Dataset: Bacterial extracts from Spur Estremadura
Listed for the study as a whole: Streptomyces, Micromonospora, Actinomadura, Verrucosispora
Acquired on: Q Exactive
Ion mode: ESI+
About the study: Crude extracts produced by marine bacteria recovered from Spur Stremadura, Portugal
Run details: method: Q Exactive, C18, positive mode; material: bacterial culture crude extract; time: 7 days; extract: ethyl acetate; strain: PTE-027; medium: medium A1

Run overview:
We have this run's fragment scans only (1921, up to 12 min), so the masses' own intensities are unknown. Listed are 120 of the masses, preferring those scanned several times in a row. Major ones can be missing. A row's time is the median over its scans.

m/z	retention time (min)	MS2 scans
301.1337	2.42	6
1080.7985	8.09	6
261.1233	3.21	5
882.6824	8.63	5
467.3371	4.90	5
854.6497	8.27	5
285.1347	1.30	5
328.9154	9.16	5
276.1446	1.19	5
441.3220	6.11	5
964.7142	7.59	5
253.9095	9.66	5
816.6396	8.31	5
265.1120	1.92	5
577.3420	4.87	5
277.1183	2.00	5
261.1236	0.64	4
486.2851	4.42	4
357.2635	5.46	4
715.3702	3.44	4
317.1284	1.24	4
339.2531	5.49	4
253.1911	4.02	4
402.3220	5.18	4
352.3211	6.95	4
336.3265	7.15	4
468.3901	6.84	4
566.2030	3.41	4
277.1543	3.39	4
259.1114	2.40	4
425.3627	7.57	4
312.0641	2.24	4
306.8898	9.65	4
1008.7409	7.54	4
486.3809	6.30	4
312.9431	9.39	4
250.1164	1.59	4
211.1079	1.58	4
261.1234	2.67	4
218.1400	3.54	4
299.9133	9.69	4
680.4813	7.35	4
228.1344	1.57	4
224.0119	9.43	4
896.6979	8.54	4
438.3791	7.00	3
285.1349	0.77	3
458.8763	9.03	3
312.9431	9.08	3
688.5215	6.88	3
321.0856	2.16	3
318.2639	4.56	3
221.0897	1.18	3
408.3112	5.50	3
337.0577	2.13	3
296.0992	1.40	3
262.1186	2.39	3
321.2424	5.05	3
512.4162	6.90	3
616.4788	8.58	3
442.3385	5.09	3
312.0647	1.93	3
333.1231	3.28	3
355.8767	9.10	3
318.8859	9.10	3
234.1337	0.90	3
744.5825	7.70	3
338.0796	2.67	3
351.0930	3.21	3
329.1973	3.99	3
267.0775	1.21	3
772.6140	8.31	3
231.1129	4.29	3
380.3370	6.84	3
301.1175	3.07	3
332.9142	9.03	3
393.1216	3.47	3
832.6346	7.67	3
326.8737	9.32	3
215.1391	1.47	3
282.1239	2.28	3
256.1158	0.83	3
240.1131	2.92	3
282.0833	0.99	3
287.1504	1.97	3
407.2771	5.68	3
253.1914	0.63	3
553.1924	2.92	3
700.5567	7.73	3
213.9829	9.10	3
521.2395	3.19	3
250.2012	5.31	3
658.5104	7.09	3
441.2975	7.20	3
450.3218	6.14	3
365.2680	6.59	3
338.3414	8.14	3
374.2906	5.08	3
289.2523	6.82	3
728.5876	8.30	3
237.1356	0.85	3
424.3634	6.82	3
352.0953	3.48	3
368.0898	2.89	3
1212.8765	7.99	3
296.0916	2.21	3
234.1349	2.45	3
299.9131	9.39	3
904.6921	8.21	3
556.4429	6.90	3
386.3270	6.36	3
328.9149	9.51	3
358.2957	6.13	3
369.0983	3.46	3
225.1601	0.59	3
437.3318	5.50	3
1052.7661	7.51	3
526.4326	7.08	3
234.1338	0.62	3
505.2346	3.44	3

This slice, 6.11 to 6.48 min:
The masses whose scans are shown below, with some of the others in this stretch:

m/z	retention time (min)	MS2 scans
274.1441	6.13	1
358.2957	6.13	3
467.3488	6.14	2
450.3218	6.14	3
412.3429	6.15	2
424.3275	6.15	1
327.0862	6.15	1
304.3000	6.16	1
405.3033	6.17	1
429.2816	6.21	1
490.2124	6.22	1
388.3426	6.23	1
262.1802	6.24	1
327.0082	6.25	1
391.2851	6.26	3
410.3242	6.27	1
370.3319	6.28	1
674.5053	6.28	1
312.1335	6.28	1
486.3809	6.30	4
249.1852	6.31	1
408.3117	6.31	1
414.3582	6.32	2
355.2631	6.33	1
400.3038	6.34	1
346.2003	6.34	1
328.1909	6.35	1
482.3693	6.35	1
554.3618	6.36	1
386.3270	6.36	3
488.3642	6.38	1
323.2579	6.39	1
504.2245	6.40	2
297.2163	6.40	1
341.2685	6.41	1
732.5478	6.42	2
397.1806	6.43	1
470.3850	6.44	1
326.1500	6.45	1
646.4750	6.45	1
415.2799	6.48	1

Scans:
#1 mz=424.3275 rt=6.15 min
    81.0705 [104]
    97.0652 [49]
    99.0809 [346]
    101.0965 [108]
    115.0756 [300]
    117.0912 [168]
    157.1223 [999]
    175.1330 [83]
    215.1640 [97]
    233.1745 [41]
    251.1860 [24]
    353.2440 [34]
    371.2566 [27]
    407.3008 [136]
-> [M+NH4]+ of C21H42O7; best candidate, uncertain: C=CCOCC(C)OCC(C)OCC(C)OCC(C)OCC(C)OCC(C)O. (p = 0.63). Likely class: Organooxygen compounds.
Annotated peaks: 81.0705 C6H9+; 97.0652 C6H9O+; 99.0809 C6H11O+; 101.0965 C6H13O+; 115.0756 C6H11O2+; 117.0912 C6H13O2+; 157.1223 C9H17O2+; 175.1330 C9H19O3+; 215.1640 C12H23O3+; 233.1745 C12H25O4+; 407.3008 C21H43O7+ loss of NH3
Ranked candidates for C21H42O7 [M+NH4]+: C=CCOCC(C)OCC(C)OCC(C)OCC(C)OCC(C)OCC(C)O (0.63); not listed (0.37)

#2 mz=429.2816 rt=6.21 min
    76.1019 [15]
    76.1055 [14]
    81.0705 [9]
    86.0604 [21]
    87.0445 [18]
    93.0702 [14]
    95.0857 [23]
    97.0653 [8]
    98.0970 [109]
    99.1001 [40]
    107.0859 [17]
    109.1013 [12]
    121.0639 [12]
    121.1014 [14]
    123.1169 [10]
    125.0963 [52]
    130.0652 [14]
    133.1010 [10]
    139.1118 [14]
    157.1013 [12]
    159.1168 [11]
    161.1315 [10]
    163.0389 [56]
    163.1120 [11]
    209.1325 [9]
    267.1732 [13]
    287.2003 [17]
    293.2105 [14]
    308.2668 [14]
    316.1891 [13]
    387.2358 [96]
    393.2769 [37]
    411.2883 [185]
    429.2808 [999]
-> Appears at about the same time as scan 1, and the two masses fit one molecule, C21H42O7, as [M+NH4]+ there and [M+Na]+ here. So this ion is probably C21H42NaO7+.

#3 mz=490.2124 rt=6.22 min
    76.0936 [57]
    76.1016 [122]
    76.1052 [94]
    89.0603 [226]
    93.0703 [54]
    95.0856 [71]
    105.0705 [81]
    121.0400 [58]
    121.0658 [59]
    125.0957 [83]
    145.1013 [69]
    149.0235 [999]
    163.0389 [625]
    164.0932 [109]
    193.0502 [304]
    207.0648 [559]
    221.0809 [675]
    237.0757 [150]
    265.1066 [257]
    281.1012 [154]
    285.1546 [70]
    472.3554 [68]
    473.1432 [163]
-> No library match. No formula scored well. Fragments with one fitting formula: 145.1013 C11H13+, 105.0705 C8H9+, 95.0856 C7H11+, 93.0703 C7H9+, 89.0603 C4H9O2+.

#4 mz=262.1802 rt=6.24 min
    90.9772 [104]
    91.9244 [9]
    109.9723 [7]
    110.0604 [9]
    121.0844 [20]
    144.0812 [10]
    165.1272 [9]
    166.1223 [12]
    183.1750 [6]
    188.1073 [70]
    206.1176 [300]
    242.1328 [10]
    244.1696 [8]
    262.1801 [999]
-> The ion is C16H24NO2+. (p = 0.99).
Annotated peaks: 166.1223 C10H16NO+ loss of C6H8O; 188.1073 C12H14NO+ loss of C4H10O; 206.1176 C12H16NO2+ loss of C4H8; 262.1801 C16H24NO2+ (precursor)

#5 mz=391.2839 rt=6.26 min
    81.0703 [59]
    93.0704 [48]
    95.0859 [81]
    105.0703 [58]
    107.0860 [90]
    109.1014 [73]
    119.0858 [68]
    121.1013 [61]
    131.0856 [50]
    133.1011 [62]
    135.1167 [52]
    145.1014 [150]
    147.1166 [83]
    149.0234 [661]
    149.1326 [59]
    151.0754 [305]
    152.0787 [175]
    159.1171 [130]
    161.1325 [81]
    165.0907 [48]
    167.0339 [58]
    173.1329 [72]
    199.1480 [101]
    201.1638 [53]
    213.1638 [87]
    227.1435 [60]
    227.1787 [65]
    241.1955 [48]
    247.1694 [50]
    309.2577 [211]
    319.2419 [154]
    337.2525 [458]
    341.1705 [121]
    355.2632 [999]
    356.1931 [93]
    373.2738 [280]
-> The ion is C24H39O4+. (p = 1.00). Likely class: Steroids and steroid derivatives.
Annotated peaks: 81.0703 C6H9+; 93.0704 C7H9+; 95.0859 C7H11+; 105.0703 C8H9+; 107.0860 C8H11+; 109.1014 C8H13+; 119.0858 C9H11+; 121.1013 C9H13+; 131.0856 C10H11+; 133.1011 C10H13+; 135.1167 C10H15+; 145.1014 C11H13+; 147.1166 C11H15+; 149.0234 C8H5O3+; 149.1326 C11H17+; 151.0754 C9H11O2+; 159.1171 C12H15+; 161.1325 C12H17+; 165.0907 C10H13O2+; 167.0339 C8H7O4+; 173.1329 C13H17+; 199.1480 C15H19+; 201.1638 C15H21+; 213.1638 C16H21+; 227.1787 C17H23+; 241.1955 C18H25+; 247.1694 C16H23O2+; 309.2577 C23H33+; 319.2419 C24H31+; 337.2525 C24H33O+ loss of 3 H2O; 355.2632 C24H35O2+ loss of 2 H2O; 373.2738 C24H37O3+ loss of H2O

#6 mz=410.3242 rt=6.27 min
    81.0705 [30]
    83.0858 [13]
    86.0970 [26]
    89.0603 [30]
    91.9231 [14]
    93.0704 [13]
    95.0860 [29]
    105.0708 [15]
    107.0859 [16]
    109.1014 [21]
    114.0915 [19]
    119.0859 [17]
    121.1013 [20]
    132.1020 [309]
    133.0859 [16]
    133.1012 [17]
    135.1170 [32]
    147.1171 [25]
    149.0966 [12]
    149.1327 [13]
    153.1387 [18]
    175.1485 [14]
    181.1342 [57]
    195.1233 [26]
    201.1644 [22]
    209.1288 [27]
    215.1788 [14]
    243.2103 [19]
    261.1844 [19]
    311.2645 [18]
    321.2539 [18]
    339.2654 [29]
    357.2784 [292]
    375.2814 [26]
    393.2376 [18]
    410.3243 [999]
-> Ion formula probably C24H44NO4+. A better scan would help confirm this. (p = 0.81).
Annotated peaks: 81.0705 C6H9+; 83.0858 C6H11+; 86.0970 C5H12N+; 93.0704 C7H9+; 95.0860 C7H11+; 105.0708 C8H9+; 107.0859 C8H11+; 109.1014 C8H13+; 114.0915 C6H12NO+; 119.0859 C9H11+; 121.1013 C9H13+; 132.1020 C6H14NO2+; 133.1012 C10H13+; 135.1170 C10H15+; 147.1171 C11H15+; 149.1327 C11H17+; 175.1485 C13H19+; 201.1644 C15H21+; 215.1788 C16H23+; 357.2784 C24H37O2+ loss of 2 H2O + NH3; 410.3243 C24H44NO4+ (precursor)
Ranked candidates for C24H40O4 [M+NH4]+: Hyodeoxycholic acid, CC(CCC(=O)O)C1CCC2C3CC(O)C4CC(O)CCC4(C)C3CCC12C (0.08); Deoxycholic acid, CC(CCC(=O)O)C1CCC2C3CCC4CC(O)CCC4(C)C3CC(O)C12C (0.03); Isodeoxycholic acid, CC(CCC(=O)O)C1CCC2C3C(O)CC4CCCCC4(C)C3CC(O)C12C (0.03); not listed (0.86)

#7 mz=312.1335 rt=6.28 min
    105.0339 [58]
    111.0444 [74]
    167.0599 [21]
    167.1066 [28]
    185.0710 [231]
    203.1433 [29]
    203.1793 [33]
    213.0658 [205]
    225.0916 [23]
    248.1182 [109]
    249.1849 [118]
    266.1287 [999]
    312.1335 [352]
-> Likely formula C17H17N3O3 ([M+H]+, ion C17H18N3O3+). (p = 0.98).
Annotated peaks: 105.0339 C7H5O+; 111.0444 C6H7O2+; 185.0710 C11H9N2O+; 213.0658 C12H9N2O2+ loss of C5H9NO; 248.1182 C16H14N3+ loss of CH2O2 + H2O; 266.1287 C16H16N3O+ loss of CH2O2; 312.1335 C17H18N3O3+ (precursor)
Ranked candidates for C17H17N3O3 [M+H]+: CC(C)C(NC(=O)c1cc2c(cn1)[nH]c1ccccc12)C(=O)O (0.31); CC(C)C(NC(=O)c1nccc2c1[nH]c1ccccc12)C(=O)O (in silico) (0.09); not listed (0.60)

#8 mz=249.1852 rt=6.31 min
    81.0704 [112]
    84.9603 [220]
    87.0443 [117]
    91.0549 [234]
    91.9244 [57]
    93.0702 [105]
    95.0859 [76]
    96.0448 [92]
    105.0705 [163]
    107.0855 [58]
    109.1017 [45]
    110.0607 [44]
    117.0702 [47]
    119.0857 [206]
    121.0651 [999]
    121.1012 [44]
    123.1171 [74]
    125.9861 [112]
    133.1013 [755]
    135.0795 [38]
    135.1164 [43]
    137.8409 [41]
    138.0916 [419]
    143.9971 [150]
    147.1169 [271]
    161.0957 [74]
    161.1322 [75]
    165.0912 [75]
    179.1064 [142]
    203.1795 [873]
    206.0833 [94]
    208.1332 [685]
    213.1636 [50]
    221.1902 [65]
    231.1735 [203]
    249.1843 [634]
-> The ion is C16H25O2+. (p = 0.99).
Annotated peaks: 81.0704 C6H9+; 87.0443 C4H7O2+; 91.0549 C7H7+; 93.0702 C7H9+; 95.0859 C7H11+; 105.0705 C8H9+; 107.0855 C8H11+; 109.1017 C8H13+; 117.0702 C9H9+; 119.0857 C9H11+; 121.0651 C8H9O+; 121.1012 C9H13+; 123.1171 C9H15+; 133.1013 C10H13+; 135.1164 C10H15+; 147.1169 C11H15+; 161.0957 C11H13O+ loss of C5H12O; 161.1322 C12H17+ loss of C4H8O2; 165.0912 C10H13O2+ loss of C6H12; 179.1064 C11H15O2+ loss of C5H10; 203.1795 C15H23+ loss of CH2O2; 213.1636 C16H21+ loss of 2 H2O; 221.1902 C15H25O+ loss of CO; 231.1735 C16H23O+ loss of H2O; 249.1843 C16H25O2+ (precursor)
Ranked candidates for C16H24O2 [M+H]+: C=C1C(OC=O)CC2C3C(C(C)C)CCC2(C)C13 (0.21); CC(C)C1CCC2(C)CC3C(C(=O)O)=CCC2C31 (0.09); CC1=CC(OC=O)CC(C)C2CC(=C(C)C)CC12 (0.07); Cyperenoic acid, CC1CCC2(C)CC3=C(C(=O)O)CCC31C2(C)C (0.05); not listed (0.58)

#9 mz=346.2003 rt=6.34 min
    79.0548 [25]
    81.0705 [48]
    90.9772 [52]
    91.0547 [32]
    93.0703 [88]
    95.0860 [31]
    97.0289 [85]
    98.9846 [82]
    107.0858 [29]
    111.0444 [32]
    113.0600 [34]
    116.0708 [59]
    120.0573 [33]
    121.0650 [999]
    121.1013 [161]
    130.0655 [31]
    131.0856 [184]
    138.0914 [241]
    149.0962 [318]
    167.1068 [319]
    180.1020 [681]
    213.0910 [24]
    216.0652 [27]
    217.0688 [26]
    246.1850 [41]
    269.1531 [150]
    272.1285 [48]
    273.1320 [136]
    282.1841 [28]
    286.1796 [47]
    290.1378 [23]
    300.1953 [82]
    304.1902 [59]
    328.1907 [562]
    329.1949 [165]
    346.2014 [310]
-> The ion is C20H28NO4+. (p = 0.94).
Annotated peaks: 81.0705 C6H9+; 93.0703 C7H9+; 97.0289 C5H5O2+; 116.0708 C5H10NO2+; 121.0650 C8H9O+; 121.1013 C9H13+; 131.0856 C10H11+; 138.0914 C8H12NO+; 149.0962 C10H13O+; 167.1068 C10H15O2+; 180.1020 C10H14NO2+; 246.1850 C16H24NO+; 269.1531 C18H21O2+ loss of C2H7NO2; 272.1285 C16H18NO3+ loss of C4H10O; 286.1796 C18H24NO2+ loss of C2H4O2; 300.1953 C19H26NO2+ loss of CH2O2; 304.1902 C18H26NO3+ loss of C2H2O; 328.1907 C20H26NO3+ loss of H2O; 346.2014 C20H28NO4+ (precursor)

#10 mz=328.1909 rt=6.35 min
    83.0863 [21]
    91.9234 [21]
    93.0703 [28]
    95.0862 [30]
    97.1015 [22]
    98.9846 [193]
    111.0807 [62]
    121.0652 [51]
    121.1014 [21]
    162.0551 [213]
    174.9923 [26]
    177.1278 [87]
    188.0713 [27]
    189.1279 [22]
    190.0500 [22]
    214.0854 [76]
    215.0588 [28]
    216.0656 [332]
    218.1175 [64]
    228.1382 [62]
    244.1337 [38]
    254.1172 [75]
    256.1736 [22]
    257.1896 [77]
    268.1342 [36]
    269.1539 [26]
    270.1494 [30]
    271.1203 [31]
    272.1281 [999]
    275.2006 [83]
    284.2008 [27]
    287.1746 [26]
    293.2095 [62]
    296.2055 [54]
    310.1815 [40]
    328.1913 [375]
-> The ion is C20H26NO3+. (p = 1.00).
Annotated peaks: 111.0807 C7H11O+; 121.0652 C8H9O+; 162.0551 C9H8NO2+; 177.1278 C12H17O+; 214.0854 C13H12NO2+; 216.0656 C12H10NO3+; 218.1175 C13H16NO2+; 228.1382 C15H18NO+; 254.1172 C16H16NO2+ loss of C4H10O; 257.1896 C18H25O+ loss of C2HNO2; 272.1281 C16H18NO3+ loss of C4H8; 310.1815 C20H24NO2+ loss of H2O; 328.1913 C20H26NO3+ (precursor)

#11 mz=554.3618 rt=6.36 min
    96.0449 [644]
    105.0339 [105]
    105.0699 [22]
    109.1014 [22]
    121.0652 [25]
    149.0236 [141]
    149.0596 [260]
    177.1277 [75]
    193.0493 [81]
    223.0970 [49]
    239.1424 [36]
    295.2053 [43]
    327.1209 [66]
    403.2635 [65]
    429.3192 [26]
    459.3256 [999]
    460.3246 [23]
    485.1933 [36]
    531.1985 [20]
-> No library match. Candidate ion formulas, none certain: C29H52N3O5S+ 0.09. Fragments with one fitting formula: 96.0449 C5H6NO+.

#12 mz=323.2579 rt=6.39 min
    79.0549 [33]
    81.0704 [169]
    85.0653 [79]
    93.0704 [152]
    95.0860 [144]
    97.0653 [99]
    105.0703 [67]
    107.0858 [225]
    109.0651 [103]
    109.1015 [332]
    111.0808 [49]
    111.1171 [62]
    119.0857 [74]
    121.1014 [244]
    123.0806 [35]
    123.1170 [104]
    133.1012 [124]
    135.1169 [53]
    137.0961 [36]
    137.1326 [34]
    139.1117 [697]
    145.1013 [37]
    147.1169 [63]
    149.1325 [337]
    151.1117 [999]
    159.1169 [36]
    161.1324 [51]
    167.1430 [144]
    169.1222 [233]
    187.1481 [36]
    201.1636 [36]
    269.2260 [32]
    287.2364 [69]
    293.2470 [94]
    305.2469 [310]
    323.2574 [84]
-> The ion is C20H35O3+. (p = 0.99).
Annotated peaks: 81.0704 C6H9+; 85.0653 C5H9O+; 93.0704 C7H9+; 95.0860 C7H11+; 97.0653 C6H9O+; 105.0703 C8H9+; 107.0858 C8H11+; 109.0651 C7H9O+; 109.1015 C8H13+; 111.0808 C7H11O+; 111.1171 C8H15+; 119.0857 C9H11+; 121.1014 C9H13+; 123.1170 C9H15+; 133.1012 C10H13+; 135.1169 C10H15+; 139.1117 C9H15O+; 147.1169 C11H15+; 149.1325 C11H17+; 151.1117 C10H15O+; 161.1324 C12H17+; 167.1430 C11H19O+; 169.1222 C10H17O2+; 287.2364 C20H31O+ loss of 2 H2O; 293.2470 C19H33O2+ loss of CH2O; 305.2469 C20H33O2+ loss of H2O; 323.2574 C20H35O3+ (precursor)

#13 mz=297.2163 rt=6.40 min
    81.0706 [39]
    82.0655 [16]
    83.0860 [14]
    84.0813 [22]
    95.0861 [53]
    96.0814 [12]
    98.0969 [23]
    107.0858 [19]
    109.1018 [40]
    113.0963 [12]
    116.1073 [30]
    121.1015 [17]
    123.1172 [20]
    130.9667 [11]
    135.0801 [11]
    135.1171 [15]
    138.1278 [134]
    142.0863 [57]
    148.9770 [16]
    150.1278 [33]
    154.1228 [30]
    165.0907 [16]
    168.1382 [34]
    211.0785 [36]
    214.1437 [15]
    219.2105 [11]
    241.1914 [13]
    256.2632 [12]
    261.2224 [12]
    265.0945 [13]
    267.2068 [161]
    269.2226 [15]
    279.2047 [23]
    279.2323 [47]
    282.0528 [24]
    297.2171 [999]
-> The ion is C16H29N2O3+. (p = 0.95).
Annotated peaks: 81.0706 C6H9+; 82.0655 C5H8N+; 83.0860 C6H11+; 84.0813 C5H10N+; 95.0861 C7H11+; 96.0814 C6H10N+; 98.0969 C6H12N+; 107.0858 C8H11+; 109.1018 C8H13+; 113.0963 C7H13O+; 116.1073 C6H14NO+; 121.1015 C9H13+; 123.1172 C9H15+; 135.0801 C9H11O+; 135.1171 C10H15+; 138.1278 C9H16N+; 142.0863 C7H12NO2+; 150.1278 C10H16N+; 154.1228 C9H16NO+; 165.0907 C10H13O2+; 168.1382 C10H18NO+; 214.1437 C11H20NO3+ loss of C5H9N; 241.1914 C13H25N2O2+ loss of C3H4O; 267.2068 C15H27N2O2+ loss of CH2O; 269.2226 C15H29N2O2+ loss of CO; 297.2171 C16H29N2O3+ (precursor)

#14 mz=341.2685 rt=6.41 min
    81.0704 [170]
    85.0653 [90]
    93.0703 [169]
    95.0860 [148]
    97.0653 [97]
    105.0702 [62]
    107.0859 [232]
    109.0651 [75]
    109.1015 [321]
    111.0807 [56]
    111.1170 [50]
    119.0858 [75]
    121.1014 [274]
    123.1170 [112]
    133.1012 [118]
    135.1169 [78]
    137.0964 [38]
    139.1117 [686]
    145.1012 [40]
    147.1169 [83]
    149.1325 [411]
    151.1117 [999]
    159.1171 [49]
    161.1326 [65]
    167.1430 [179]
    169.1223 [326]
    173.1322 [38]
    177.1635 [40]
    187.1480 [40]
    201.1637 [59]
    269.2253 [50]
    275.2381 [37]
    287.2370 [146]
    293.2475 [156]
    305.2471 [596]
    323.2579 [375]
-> Likely formula C20H36O4 ([M+H]+, ion C20H37O4+). (p = 0.87).
Annotated peaks: 81.0704 C6H9+; 85.0653 C5H9O+; 93.0703 C7H9+; 95.0860 C7H11+; 97.0653 C6H9O+; 105.0702 C8H9+; 107.0859 C8H11+; 109.0651 C7H9O+; 109.1015 C8H13+; 111.0807 C7H11O+; 111.1170 C8H15+; 119.0858 C9H11+; 121.1014 C9H13+; 123.1170 C9H15+; 133.1012 C10H13+; 135.1169 C10H15+; 139.1117 C9H15O+; 147.1169 C11H15+; 149.1325 C11H17+; 151.1117 C10H15O+; 159.1171 C12H15+; 161.1326 C12H17+; 167.1430 C11H19O+; 169.1223 C10H17O2+; 187.1480 C14H19+; 269.2253 C20H29+; 287.2370 C20H31O+ loss of 3 H2O; 293.2475 C19H33O2+ loss of CH4O2; 305.2471 C20H33O2+ loss of 2 H2O; 323.2579 C20H35O3+ loss of H2O

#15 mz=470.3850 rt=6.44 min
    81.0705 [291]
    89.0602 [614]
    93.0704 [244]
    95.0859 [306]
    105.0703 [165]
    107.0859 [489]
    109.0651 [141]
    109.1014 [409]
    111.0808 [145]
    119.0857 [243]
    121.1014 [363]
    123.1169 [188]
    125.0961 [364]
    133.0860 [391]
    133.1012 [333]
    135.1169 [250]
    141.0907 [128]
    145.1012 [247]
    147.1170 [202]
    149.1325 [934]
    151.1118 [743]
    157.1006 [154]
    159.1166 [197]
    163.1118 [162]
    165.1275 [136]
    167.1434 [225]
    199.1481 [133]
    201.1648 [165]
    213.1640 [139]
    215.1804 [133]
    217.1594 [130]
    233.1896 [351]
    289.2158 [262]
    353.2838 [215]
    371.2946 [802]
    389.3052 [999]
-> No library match. No formula scored well. Fragments with one fitting formula: 167.1434 C11H19O+, 165.1275 C11H17O+, 163.1118 C11H15O+, 159.1166 C12H15+, 157.1006 C12H13+, 151.1118 C10H15O+, 149.1325 C11H17+, 147.1170 C11H15+, 145.1012 C11H13+, 135.1169 C10H15+, 133.1012 C10H13+, 133.0860 C6H13O3+, 125.0961 C8H13O+, 123.1169 C9H15+, 121.1014 C9H13+, 119.0857 C9H11+, 111.0808 C7H11O+, 109.1014 C8H13+, 109.0651 C7H9O+, 107.0859 C8H11+, 105.0703 C8H9+, 95.0859 C7H11+, 93.0704 C7H9+, 89.0602 C4H9O2+, 81.0705 C6H9+.

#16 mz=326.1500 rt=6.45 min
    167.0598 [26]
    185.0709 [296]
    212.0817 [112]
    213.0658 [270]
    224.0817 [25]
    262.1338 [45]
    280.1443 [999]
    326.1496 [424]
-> Likely formula C18H19N3O3 ([M+H]+, ion C18H20N3O3+). (p = 1.00).
Annotated peaks: 185.0709 C11H9N2O+; 212.0817 C12H10N3O+; 213.0658 C12H9N2O2+; 262.1338 C17H16N3+ loss of CH2O2 + H2O; 280.1443 C17H18N3O+ loss of CH2O2; 326.1496 C18H20N3O3+ (precursor)
Ranked candidates for C18H19N3O3 [M+H]+: CCC(C)C(NC(=O)c1cc2c(cn1)[nH]c1ccccc12)C(=O)O (0.05); CC(C)CC(NC(=O)c1nccc2c1[nH]c1ccccc12)C(=O)O (in silico) (0.04); CC(C)CC(NC(=O)c1cc2c(cn1)[nH]c1ccccc12)C(=O)O (0.03); not listed (0.88)

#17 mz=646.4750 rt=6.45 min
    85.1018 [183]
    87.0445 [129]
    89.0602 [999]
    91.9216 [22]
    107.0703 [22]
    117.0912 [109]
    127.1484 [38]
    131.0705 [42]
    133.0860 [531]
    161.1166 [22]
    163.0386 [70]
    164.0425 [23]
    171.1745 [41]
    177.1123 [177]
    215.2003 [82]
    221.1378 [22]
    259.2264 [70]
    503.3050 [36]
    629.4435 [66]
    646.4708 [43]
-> Level 3: related to the [M+NH4]+ ion of Polidocanol, CCCCCCCCCCCCOCCOCCOCCOCCOCCOCCOCCOCCOCCO, with +CH2O2 (+46.0055 Da). So [M+NH4]+ of C31H64O12. The formula is firmer than the structure.
Annotated peaks: 85.1018 C6H13+; 87.0445 C4H7O2+; 89.0602 C4H9O2+; 107.0703 C4H11O3+; 117.0912 C6H13O2+; 127.1484 C9H19+; 131.0705 C6H11O3+; 133.0860 C6H13O3+; 161.1166 C8H17O3+; 177.1123 C8H17O4+; 215.2003 C13H27O2+; 221.1378 C10H21O5+; 259.2264 C15H31O3+; 646.4708 C31H68NO12+ (precursor)

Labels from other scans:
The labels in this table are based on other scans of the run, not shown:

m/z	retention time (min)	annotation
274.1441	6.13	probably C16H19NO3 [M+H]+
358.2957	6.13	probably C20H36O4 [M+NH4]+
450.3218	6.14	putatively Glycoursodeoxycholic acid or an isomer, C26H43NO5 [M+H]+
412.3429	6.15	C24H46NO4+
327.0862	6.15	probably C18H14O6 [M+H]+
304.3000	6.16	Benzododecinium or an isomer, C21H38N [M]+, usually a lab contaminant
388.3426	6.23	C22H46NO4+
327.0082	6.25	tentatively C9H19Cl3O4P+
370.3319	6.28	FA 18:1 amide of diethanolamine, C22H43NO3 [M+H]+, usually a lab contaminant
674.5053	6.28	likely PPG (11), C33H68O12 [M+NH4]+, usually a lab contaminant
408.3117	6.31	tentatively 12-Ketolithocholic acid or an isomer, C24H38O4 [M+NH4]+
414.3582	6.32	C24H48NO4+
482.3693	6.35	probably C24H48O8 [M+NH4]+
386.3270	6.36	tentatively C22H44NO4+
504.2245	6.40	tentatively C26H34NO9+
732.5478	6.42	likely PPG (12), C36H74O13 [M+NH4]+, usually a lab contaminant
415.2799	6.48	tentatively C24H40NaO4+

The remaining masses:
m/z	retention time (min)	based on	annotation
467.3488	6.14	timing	probably [M+NH4]+ of the molecule that gives 450.3218 (putatively Glycoursodeoxycholic acid or an isomer)
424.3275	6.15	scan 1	tentatively C=CCOCC(C)OCC(C)OCC(C)OCC(C)OCC(C)OCC(C)O, C21H42O7 [M+NH4]+, usually a lab contaminant
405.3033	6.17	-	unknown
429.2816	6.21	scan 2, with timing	probably [M+Na]+ of the molecule that gives 424.3275 (tentatively C=CCOCC(C)OCC(C)OCC(C)OCC(C)OCC(C)OCC(C)O), usually a lab contaminant
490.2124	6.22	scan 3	unknown
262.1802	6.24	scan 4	C16H24NO2+
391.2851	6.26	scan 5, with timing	probably [M+H]+ of the molecule that gives 408.3117 (tentatively 12-Ketolithocholic acid or an isomer)
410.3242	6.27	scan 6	tentatively C24H44NO4+
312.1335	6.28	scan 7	probably C17H17N3O3 [M+H]+
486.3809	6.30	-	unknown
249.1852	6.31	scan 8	C16H25O2+
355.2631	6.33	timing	probably [M+H-2H2O]+ of the molecule that gives 408.3117 (tentatively 12-Ketolithocholic acid or an isomer)
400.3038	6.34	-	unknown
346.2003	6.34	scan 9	C20H28NO4+
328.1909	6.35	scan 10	C20H26NO3+
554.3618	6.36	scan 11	unknown
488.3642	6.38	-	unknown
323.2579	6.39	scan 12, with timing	probably [M+H-H2O]+ of the molecule that gives 341.2685 (C20H36O4)
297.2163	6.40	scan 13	C16H29N2O3+
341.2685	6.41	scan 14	probably C20H36O4 [M+H]+
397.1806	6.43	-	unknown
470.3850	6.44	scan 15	unknown
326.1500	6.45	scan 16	probably C18H19N3O3 [M+H]+
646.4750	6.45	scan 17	probably C31H64O12 [M+NH4]+

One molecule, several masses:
- At 6.14 min, 2 masses probably come from one molecule, putatively Glycoursodeoxycholic acid or an isomer (C26H43NO5): 450.3218 [M+H]+ and 467.3488 [M+NH4]+.
- At 6.15 min, 2 masses probably come from one molecule, tentatively C=CCOCC(C)OCC(C)OCC(C)OCC(C)OCC(C)OCC(C)O (C21H42O7), usually a lab contaminant: 424.3275 [M+NH4]+ and 429.2816 [M+Na]+.
- At 6.31 min, 3 masses probably come from one molecule, tentatively 12-Ketolithocholic acid or an isomer (C24H38O4): 408.3117 [M+NH4]+, 391.2851 [M+H]+ and 355.2631 [M+H-2H2O]+.
- At 6.41 min, 2 masses probably come from one molecule, C20H36O4: 341.2685 [M+H]+ and 323.2579 [M+H-H2O]+.